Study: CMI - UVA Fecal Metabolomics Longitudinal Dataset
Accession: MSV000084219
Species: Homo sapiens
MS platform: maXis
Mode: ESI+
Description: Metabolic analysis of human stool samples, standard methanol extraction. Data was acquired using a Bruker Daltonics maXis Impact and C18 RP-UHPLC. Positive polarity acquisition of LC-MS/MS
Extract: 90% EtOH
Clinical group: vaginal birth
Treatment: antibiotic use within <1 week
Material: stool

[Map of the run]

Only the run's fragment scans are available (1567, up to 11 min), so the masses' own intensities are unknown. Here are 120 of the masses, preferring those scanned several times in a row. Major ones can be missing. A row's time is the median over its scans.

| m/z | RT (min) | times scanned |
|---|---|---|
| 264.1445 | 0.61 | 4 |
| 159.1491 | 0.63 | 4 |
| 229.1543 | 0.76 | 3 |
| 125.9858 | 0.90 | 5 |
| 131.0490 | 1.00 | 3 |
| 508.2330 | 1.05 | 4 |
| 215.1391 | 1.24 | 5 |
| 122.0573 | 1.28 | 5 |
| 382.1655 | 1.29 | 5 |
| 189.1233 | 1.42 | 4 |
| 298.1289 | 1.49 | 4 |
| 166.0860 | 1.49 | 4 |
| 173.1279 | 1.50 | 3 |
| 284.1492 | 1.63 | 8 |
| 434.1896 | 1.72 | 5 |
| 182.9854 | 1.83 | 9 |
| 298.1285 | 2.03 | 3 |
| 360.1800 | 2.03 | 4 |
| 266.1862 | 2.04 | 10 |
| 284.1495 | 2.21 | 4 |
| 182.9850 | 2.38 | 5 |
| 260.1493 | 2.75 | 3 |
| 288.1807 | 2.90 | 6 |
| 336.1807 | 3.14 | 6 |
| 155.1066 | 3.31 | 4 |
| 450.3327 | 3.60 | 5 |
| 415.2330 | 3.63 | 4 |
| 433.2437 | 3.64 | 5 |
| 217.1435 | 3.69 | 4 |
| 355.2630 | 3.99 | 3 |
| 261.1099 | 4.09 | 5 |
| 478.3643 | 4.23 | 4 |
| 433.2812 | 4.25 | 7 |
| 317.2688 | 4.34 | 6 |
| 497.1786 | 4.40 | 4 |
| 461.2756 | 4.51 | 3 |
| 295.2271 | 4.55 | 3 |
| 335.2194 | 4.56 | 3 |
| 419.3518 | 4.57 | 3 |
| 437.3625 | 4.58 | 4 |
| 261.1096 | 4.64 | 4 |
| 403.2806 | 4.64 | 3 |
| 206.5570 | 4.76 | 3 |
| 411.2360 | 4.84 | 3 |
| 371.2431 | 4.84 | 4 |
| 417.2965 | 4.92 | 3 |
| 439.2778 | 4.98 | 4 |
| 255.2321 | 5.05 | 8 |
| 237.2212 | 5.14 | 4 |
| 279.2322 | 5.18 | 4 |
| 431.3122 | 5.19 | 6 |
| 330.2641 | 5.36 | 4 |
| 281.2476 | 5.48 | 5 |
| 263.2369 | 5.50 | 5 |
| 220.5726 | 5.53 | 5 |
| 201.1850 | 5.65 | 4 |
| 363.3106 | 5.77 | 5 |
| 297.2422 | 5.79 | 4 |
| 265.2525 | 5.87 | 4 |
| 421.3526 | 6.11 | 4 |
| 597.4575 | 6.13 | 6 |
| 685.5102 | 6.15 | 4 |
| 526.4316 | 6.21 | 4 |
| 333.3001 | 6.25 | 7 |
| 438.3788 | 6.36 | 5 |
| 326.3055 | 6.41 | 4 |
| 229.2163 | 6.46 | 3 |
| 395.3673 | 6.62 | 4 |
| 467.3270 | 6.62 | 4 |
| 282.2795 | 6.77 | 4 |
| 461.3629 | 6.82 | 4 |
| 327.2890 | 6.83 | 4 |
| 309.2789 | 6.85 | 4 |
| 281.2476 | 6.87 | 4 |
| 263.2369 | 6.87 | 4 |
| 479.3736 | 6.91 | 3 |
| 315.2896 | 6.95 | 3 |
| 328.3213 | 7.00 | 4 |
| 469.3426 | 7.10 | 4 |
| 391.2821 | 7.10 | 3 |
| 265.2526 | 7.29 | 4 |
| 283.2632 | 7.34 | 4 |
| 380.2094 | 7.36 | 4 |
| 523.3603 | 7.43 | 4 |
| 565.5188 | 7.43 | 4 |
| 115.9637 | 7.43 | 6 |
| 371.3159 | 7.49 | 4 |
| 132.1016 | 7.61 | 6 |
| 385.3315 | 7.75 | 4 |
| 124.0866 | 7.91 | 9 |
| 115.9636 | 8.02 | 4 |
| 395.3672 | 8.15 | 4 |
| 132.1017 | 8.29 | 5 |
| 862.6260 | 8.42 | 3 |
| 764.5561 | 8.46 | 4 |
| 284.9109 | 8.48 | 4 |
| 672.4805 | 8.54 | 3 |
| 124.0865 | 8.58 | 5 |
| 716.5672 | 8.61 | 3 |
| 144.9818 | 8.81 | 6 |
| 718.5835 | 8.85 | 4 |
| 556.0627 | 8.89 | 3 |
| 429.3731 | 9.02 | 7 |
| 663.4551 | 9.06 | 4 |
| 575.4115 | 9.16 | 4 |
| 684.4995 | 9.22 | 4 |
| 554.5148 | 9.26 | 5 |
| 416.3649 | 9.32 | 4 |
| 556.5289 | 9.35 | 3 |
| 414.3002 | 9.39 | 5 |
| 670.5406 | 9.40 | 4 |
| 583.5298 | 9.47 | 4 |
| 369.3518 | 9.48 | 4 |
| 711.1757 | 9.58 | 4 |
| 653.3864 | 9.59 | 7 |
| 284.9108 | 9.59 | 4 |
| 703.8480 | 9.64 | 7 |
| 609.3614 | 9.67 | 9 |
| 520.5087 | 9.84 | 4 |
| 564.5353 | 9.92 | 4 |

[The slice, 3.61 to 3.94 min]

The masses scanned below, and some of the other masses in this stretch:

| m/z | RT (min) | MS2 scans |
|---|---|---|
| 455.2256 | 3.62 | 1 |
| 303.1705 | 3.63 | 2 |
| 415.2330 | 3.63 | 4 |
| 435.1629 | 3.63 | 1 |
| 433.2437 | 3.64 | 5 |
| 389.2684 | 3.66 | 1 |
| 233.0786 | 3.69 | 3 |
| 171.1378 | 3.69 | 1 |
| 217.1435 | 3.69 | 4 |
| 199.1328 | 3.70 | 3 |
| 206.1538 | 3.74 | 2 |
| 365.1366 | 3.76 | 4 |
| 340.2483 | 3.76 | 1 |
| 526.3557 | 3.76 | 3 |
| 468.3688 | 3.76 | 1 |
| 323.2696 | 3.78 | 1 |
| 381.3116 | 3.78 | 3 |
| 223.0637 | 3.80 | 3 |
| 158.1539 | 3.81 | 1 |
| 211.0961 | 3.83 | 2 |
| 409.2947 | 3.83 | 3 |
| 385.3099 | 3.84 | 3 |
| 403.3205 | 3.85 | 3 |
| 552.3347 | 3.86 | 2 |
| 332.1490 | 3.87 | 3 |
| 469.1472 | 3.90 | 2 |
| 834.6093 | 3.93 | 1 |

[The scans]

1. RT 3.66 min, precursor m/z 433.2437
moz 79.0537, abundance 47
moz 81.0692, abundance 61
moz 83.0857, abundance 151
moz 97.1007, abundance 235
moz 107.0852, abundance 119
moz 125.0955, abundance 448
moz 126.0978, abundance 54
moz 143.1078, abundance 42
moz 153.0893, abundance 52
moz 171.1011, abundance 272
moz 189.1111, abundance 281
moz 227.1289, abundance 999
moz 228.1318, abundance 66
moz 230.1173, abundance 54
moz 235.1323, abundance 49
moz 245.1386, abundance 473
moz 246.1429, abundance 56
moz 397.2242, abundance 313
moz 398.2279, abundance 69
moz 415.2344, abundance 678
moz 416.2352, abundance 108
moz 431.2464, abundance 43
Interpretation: Composition C21H37O9+; not identified further.

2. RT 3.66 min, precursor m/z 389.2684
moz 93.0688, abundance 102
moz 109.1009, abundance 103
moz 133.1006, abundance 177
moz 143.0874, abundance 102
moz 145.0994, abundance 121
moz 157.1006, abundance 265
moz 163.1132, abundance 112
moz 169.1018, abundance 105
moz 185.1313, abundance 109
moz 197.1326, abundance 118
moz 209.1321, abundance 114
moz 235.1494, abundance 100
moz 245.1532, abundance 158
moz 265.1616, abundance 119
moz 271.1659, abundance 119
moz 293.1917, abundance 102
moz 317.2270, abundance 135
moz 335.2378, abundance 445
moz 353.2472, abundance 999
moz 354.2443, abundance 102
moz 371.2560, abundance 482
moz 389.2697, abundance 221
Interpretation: Composition C24H37O4+; not identified further. Estimated probability 1.00. Likely class: Steroids and steroid derivatives.
Fragment ions: 93.0688 C7H9+; 109.1009 C8H13+; 133.1006 C10H13+; 157.1006 C12H13+; 169.1018 C13H13+; 185.1313 C14H17+; 197.1326 C15H17+; 209.1321 C16H17+; 245.1532 C16H21O2+; 353.2472 C24H33O2+ loss of 2 H2O; 389.2697 C24H37O4+ precursor
Ranked candidates: 14% 3,12-Diketocholanic acid, CC(CCC(=O)O)C1CCC2C3CCC4CC(=O)CCC4(C)C3CC(=O)C12C as [M+H]+; 10% 7-Ketodeoxycholic acid, CC(CCC(=O)O)C1CCC2C3C(=O)CC4CC(O)CCC4(C)C3CC(O)C12C as [M+H-H2O]+; 4% CC(CCC(=O)O)C1CCC2C3C(O)C(O)C4CC(O)CCC4(C)C3CC(O)C12C as [M+H-2H2O]+; 72% none of these

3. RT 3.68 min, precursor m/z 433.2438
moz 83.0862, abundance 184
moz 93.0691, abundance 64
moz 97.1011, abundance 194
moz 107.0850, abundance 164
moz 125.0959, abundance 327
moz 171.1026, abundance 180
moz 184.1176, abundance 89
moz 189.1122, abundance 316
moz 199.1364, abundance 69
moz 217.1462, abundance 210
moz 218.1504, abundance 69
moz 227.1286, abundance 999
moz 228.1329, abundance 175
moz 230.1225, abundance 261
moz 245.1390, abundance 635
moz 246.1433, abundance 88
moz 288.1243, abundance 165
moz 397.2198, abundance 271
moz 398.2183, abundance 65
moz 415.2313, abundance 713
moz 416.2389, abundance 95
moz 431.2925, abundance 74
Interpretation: Composition C21H37O9+; not identified further.

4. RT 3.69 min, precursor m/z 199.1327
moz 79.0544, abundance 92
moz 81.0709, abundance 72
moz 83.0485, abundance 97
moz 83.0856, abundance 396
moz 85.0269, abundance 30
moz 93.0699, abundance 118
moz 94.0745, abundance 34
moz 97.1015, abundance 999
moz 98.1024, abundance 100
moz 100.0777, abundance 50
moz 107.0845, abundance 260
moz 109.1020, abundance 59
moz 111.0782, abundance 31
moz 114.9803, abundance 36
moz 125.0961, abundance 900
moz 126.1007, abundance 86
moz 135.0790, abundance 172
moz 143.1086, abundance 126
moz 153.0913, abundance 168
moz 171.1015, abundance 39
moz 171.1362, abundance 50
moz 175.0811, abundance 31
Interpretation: Composition C11H19O3+; not identified further. Estimated probability 1.00.
Fragment ions: 79.0544 C6H7+; 83.0485 C5H7O+; 83.0856 C6H11+; 93.0699 C7H9+; 97.1015 C7H13+; 107.0845 C8H11+ loss of C3H8O3; 125.0961 C8H13O+ loss of C3H6O2; 153.0913 C9H13O2+ loss of C2H6O
Ranked candidates for C11H20O4 [M+H-H2O]+: 30% azelaic acid monoethyl ester, CCOC(=O)CCCCCCCC(=O)O; 70% none of these

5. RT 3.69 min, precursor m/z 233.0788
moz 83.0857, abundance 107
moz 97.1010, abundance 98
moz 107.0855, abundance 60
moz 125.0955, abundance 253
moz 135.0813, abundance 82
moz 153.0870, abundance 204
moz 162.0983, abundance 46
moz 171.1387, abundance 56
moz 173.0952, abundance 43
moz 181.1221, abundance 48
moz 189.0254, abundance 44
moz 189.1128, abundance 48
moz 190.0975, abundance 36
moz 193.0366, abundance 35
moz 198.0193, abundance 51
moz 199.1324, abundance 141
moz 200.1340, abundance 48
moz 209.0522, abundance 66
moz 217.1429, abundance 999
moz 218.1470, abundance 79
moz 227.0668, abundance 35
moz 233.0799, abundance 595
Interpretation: Low-mass fragments fit 125.0955 C8H13O+, 107.0855 C8H11+, 97.1010 C7H13+, 83.0857 C6H11+.

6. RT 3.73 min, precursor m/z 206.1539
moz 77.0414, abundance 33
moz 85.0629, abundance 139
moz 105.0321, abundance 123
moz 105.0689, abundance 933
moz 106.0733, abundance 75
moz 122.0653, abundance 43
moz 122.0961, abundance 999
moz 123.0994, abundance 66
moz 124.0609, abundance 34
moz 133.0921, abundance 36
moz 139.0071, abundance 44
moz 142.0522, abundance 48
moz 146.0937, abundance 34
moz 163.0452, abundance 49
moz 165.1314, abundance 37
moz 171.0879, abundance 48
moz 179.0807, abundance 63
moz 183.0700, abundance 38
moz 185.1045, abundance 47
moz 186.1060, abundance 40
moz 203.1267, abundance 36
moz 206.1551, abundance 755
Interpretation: Likely formula C13H19NO ([M+H]+, ion C13H20NO+). This scan alone may not settle the call. Estimated probability 0.75.
Fragment ions: 105.0689 C8H9+; 122.0961 C8H12N+ loss of C5H8O; 206.1551 C13H20NO+ precursor
Ranked candidates for C13H19NO [M+H]+: 15% N-(2-phenylethyl)pentanamide, CCCCC(=O)NCCc1ccccc1; 3% 3-methyl-n-(2-phenylethyl)butanamide, CC(C)CC(=O)NCCc1ccccc1; 82% none of these

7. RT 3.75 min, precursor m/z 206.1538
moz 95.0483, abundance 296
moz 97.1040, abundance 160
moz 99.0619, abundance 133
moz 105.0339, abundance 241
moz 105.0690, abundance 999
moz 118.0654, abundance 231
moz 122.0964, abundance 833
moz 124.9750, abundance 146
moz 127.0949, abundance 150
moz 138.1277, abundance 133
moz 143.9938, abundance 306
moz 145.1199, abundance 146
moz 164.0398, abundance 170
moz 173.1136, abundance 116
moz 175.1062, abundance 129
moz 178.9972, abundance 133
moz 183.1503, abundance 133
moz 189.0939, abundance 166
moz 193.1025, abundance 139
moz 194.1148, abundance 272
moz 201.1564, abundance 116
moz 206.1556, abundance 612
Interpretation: Low-mass fragments fit 138.1277 C9H16N+, 122.0964 C8H12N+.

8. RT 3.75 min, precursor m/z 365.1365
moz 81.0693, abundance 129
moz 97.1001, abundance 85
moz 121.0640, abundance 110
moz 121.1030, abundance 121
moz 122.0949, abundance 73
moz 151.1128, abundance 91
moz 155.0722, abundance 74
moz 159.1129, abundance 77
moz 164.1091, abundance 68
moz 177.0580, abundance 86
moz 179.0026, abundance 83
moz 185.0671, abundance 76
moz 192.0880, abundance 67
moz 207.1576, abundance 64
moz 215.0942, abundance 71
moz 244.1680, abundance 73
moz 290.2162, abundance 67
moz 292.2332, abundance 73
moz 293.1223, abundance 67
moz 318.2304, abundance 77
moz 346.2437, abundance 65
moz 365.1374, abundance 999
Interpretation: Ion formula probably C20H22NaO5+. This scan alone may not settle the call.

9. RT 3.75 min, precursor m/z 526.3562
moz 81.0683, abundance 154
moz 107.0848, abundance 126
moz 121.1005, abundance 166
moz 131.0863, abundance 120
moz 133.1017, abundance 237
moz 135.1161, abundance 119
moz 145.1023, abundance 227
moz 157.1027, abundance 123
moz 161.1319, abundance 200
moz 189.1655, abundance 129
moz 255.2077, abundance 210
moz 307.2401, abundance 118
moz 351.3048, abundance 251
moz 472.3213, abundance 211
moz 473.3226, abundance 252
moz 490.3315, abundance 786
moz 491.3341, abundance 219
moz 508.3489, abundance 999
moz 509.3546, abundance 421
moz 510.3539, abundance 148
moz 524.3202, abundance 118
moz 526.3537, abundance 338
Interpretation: Low-mass fragments fit 161.1319 C12H17+, 121.1005 C9H13+.

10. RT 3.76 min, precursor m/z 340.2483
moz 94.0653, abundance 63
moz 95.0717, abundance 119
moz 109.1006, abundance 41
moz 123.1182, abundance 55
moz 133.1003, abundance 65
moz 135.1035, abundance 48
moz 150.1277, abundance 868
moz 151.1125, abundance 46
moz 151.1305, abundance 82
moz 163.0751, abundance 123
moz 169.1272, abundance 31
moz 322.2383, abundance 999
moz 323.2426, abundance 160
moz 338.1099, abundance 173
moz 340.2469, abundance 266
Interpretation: Likely formula C19H33NO4 ([M+H]+, ion C19H34NO4+).

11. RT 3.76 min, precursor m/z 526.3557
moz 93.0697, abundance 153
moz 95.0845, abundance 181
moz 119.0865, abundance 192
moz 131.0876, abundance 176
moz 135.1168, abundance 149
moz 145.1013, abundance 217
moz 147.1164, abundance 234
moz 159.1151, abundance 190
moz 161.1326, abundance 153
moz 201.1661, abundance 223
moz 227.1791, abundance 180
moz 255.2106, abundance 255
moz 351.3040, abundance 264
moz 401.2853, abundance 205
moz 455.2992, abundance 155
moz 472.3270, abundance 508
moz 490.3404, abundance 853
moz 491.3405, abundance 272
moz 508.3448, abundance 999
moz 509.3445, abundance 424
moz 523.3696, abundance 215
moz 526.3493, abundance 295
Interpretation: Likely formula C29H51NO5S ([M+H]+, ion C29H52NO5S+). Estimated probability 0.83. Likely class: Steroids and steroid derivatives.
Fragment ions: 93.0697 C7H9+; 95.0845 C7H11+; 135.1168 C10H15+; 145.1013 C11H13+; 147.1164 C11H15+; 161.1326 C12H17+; 201.1661 C12H25S+; 227.1791 C17H23+; 255.2106 C19H27+; 351.3040 C26H39+; 491.3405 C29H49NO3S+•; 508.3448 C29H50NO4S+ loss of H2O; 526.3493 C29H52NO5S+ precursor

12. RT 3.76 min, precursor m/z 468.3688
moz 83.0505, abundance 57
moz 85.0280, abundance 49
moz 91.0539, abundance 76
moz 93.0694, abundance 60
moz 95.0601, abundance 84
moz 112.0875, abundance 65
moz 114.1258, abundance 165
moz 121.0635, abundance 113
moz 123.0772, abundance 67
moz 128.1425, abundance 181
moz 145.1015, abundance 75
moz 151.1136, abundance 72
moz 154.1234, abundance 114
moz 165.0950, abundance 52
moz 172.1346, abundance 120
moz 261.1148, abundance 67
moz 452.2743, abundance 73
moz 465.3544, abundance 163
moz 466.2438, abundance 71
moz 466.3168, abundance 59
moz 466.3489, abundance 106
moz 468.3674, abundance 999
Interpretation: Low-mass fragments fit 95.0601 C5H7N2+, 93.0694 C7H9+, 91.0539 C7H7+, 85.0280 C4H5O2+. Commonly read as 91.0539 (benzyl or tropylium), though other structures fit.

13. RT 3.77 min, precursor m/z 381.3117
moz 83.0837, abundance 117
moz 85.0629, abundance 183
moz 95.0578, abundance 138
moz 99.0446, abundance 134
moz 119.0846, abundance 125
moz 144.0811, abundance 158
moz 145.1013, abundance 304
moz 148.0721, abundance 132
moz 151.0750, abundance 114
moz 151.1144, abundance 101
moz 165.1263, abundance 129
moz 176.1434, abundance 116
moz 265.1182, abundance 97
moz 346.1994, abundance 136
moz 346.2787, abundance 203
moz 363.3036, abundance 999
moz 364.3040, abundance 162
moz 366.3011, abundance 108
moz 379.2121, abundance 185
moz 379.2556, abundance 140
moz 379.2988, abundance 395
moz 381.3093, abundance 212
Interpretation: Low-mass fragments fit 151.0750 C9H11O2+, 145.1013 C11H13+.

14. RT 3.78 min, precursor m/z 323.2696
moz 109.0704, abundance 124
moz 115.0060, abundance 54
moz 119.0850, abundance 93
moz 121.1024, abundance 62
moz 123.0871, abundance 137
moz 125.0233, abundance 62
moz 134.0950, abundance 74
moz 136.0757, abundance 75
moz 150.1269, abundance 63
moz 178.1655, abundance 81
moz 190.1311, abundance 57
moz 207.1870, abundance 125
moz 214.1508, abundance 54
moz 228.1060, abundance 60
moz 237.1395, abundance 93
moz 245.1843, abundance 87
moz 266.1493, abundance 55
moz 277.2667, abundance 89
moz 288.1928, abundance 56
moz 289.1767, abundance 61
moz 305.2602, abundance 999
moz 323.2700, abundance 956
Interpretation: Low-mass fragments fit 136.0757 C8H10NO+, 119.0850 C9H11+.

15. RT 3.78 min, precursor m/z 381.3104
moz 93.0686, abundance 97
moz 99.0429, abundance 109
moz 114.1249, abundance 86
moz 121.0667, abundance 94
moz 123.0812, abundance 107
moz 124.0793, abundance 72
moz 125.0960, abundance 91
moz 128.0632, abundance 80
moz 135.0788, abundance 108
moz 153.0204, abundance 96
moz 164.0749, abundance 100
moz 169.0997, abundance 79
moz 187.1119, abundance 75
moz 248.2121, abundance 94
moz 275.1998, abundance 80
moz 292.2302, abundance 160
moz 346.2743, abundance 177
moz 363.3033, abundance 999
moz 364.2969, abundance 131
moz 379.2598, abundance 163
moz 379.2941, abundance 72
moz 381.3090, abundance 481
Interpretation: Low-mass fragments fit 125.0960 C8H13O+.

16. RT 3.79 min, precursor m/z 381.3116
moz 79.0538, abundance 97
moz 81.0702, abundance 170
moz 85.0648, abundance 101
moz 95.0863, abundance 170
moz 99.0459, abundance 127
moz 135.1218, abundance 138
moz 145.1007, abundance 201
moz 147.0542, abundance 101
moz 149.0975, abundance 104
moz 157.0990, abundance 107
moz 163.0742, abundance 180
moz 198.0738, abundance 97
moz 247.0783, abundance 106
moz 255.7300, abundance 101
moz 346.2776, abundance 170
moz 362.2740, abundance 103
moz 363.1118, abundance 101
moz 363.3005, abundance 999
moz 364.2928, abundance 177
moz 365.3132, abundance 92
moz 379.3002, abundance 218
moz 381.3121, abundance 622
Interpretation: Ion formula probably C22H41N2O3+. Estimated probability 0.56.
Fragment ions: 79.0538 C6H7+; 81.0702 C6H9+; 85.0648 C5H9O+; 95.0863 C7H11+; 145.1007 C11H13+; 147.0542 C8H7N2O+; 163.0742 C10H11O2+; 363.3005 C22H39N2O2+ loss of H2O; 381.3121 C22H41N2O3+ precursor

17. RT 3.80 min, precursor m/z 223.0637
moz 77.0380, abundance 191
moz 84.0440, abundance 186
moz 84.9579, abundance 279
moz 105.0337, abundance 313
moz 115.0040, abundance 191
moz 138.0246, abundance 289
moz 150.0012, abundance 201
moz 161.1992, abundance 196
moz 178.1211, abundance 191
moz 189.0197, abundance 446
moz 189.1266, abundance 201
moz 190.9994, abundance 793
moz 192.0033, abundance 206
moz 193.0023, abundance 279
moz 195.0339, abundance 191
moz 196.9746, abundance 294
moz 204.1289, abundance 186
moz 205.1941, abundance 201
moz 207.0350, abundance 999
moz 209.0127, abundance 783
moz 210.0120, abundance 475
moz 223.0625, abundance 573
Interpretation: Low-mass fragments fit 84.0440 C4H6NO+, 77.0380 C6H5+. Commonly read as 84.0440 (glutamate or glutamine fragment), though other structures fit.

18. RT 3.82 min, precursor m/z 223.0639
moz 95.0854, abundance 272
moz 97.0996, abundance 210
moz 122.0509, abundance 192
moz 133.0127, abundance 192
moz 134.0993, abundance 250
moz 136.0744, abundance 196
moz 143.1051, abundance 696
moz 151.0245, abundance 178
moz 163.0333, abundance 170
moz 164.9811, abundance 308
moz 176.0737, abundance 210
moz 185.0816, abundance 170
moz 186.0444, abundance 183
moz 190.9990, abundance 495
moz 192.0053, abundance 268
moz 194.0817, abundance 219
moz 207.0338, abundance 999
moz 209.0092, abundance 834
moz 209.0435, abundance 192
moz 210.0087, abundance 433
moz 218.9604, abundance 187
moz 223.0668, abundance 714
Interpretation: Low-mass fragments fit 95.0854 C7H11+.

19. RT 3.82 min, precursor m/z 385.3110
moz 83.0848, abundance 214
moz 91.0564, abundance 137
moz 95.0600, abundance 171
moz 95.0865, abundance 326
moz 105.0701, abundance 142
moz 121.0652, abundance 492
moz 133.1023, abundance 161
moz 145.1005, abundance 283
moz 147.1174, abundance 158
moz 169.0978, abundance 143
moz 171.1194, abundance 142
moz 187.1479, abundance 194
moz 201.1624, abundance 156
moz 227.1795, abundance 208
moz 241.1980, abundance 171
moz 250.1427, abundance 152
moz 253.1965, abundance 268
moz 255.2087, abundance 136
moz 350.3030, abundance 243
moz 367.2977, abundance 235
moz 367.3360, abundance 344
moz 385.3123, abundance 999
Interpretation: Low-mass fragments fit 145.1005 C11H13+, 105.0701 C8H9+, 95.0600 C5H7N2+.

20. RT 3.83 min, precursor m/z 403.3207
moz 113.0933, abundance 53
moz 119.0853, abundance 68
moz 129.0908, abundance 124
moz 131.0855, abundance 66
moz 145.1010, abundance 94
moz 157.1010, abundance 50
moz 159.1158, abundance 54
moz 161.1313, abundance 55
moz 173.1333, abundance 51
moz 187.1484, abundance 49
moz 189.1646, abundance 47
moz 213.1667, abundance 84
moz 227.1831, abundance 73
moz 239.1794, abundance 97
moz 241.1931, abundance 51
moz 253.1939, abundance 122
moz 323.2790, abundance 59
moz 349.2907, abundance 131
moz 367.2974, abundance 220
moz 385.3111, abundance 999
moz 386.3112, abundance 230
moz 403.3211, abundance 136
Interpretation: Composition C26H43O3+; not identified further.

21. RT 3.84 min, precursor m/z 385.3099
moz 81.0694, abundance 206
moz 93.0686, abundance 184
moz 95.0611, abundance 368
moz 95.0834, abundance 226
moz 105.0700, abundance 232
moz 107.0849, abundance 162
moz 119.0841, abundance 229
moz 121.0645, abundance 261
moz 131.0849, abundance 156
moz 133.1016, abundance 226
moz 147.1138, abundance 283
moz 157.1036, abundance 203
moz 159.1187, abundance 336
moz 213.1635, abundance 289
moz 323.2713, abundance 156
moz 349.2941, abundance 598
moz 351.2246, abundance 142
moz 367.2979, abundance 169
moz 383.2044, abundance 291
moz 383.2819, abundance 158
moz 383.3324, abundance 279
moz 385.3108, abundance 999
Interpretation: Losses from the precursor: H2O to 367.2979. Low-mass fragments fit 131.0849 C10H11+, 121.0645 C8H9O+, 107.0849 C8H11+, 105.0700 C8H9+, 81.0694 C6H9+.

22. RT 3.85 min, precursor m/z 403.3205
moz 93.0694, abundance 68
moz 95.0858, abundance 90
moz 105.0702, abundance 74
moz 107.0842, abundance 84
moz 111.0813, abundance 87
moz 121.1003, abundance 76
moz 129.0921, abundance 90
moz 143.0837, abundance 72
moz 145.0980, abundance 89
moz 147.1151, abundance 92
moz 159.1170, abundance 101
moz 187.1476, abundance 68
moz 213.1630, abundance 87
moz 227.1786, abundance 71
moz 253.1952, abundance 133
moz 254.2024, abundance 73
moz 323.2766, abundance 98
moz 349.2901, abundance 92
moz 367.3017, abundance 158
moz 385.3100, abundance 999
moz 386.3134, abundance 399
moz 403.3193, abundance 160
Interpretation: Tentatively CC(CCC(O)CCO)C1CCC2C3C(O)CC4CC(O)CCC4(C)C3CC(O)C12C or a related isomer (C26H46O5, [M+H-2H2O]+). Estimated probability 0.64. Likely class: Steroids and steroid derivatives.
Fragment ions: 93.0694 C7H9+; 95.0858 C7H11+; 105.0702 C8H9+; 121.1003 C9H13+; 159.1170 C12H15+; 187.1476 C14H19+; 213.1630 C16H21+; 227.1786 C17H23+; 385.3100 C26H41O2+ loss of H2O; 403.3193 C26H43O3+ precursor

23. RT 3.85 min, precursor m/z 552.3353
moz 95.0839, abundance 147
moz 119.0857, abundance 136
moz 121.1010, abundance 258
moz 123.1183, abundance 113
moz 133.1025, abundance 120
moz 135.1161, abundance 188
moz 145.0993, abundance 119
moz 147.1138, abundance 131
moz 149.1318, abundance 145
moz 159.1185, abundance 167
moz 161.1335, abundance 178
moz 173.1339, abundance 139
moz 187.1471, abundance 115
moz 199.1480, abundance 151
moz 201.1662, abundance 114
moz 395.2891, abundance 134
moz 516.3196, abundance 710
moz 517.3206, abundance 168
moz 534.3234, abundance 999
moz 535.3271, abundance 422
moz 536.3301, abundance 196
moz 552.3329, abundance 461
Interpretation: Ion formula probably C30H50NO6S+.

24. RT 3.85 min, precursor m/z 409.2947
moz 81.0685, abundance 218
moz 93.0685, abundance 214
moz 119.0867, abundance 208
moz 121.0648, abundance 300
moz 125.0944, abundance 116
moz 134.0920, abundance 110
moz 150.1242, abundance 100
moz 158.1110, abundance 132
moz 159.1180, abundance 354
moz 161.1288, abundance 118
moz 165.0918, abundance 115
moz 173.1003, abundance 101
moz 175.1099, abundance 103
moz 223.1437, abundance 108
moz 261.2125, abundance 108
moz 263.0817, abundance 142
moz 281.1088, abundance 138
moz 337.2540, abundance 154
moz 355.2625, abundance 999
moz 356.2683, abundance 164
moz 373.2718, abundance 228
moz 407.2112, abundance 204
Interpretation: Tentatively Muricholic acid, CC(CCC(=O)O)C1CCC2C3C(O)C(O)C4CC(O)CCC4(C)C3CCC12C or a related isomer (C24H40O5, [M+H]+).

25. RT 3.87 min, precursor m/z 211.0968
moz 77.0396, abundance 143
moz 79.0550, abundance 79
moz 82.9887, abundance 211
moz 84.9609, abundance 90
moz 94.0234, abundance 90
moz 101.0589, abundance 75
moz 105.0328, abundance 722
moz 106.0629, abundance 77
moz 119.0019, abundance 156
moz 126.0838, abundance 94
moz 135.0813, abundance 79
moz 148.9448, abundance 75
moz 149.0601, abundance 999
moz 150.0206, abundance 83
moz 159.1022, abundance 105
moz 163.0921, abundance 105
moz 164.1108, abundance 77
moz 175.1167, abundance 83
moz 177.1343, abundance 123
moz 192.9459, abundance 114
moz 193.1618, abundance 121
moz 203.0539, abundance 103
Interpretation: Likely formula C11H14O4 ([M+H]+, ion C11H15O4+). Estimated probability 0.77.
Fragment ions: 79.0550 C6H7+; 101.0589 C5H9O2+; 105.0328 C7H5O+; 149.0601 C9H9O2+ loss of C2H6O2
Ranked candidates for C11H14O4 [M+H]+: 22% 2-(2-Hydroxyethoxy)ethyl benzoate, O=C(OCCOCCO)c1ccccc1; 78% none of these

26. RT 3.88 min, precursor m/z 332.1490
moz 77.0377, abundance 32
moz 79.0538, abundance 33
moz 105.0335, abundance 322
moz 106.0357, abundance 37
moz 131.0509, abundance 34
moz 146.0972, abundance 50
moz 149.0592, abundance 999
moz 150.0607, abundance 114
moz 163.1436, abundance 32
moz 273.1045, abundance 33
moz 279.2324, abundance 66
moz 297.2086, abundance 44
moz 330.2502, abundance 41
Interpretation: Composition C18H22NO5+; not identified further. This scan alone may not settle the call. Estimated probability 0.95.
Fragment ions: 105.0335 C7H5O+; 149.0592 C9H9O2+

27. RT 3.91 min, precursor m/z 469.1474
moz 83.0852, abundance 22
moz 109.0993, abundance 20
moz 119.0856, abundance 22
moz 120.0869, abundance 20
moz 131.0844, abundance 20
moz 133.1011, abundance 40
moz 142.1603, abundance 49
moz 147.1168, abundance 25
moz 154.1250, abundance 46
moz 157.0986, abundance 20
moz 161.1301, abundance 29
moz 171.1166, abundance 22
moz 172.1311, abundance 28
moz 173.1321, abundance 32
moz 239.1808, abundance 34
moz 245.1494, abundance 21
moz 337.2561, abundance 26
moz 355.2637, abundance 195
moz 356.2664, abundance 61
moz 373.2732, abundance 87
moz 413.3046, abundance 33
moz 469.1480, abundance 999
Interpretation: Ion formula probably C23H26NaO9+. Another ion of the same compound would help confirm this.

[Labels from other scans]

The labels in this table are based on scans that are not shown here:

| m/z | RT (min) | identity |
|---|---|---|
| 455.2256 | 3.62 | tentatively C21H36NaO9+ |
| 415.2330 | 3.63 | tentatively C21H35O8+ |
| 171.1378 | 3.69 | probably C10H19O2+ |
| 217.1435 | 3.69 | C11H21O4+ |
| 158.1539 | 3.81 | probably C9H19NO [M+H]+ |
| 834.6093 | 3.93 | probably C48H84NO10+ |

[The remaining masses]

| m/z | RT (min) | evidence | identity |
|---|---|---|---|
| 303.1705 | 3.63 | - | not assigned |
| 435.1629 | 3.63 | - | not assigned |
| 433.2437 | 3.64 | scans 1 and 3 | probably C21H37O9+ |
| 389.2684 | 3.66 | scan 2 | C24H37O4+ |
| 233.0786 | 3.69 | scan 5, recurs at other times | not assigned (perhaps background, or a peak's tail) |
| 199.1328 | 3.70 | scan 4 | C11H19O3+ |
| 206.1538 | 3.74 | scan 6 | probably C13H19NO [M+H]+ |
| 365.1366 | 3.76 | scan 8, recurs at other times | tentatively C20H22NaO5+ (perhaps background, or a peak's tail) |
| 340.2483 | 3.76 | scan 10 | probably C19H33NO4 [M+H]+ |
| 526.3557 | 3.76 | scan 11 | probably C29H51NO5S [M+H]+ |
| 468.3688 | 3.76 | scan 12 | not assigned |
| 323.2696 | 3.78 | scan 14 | not assigned |
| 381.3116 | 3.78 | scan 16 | tentatively C22H41N2O3+ |
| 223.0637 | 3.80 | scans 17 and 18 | not assigned |
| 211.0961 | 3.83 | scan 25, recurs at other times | probably C11H14O4 [M+H]+ (perhaps background, or a peak's tail) |
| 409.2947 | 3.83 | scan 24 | tentatively Muricholic acid or an isomer, C24H40O5 [M+H]+ |
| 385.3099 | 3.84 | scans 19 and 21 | not assigned |
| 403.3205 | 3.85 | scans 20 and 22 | tentatively CC(CCC(O)CCO)C1CCC2C3C(O)CC4CC(O)CCC4(C)C3CC(O)C12C or an isomer, C26H46O5 [M+H-2H2O]+ |
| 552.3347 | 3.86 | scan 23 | tentatively C30H50NO6S+ |
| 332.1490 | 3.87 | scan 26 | probably C18H22NO5+ |
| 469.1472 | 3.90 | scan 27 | tentatively C23H26NaO9+ |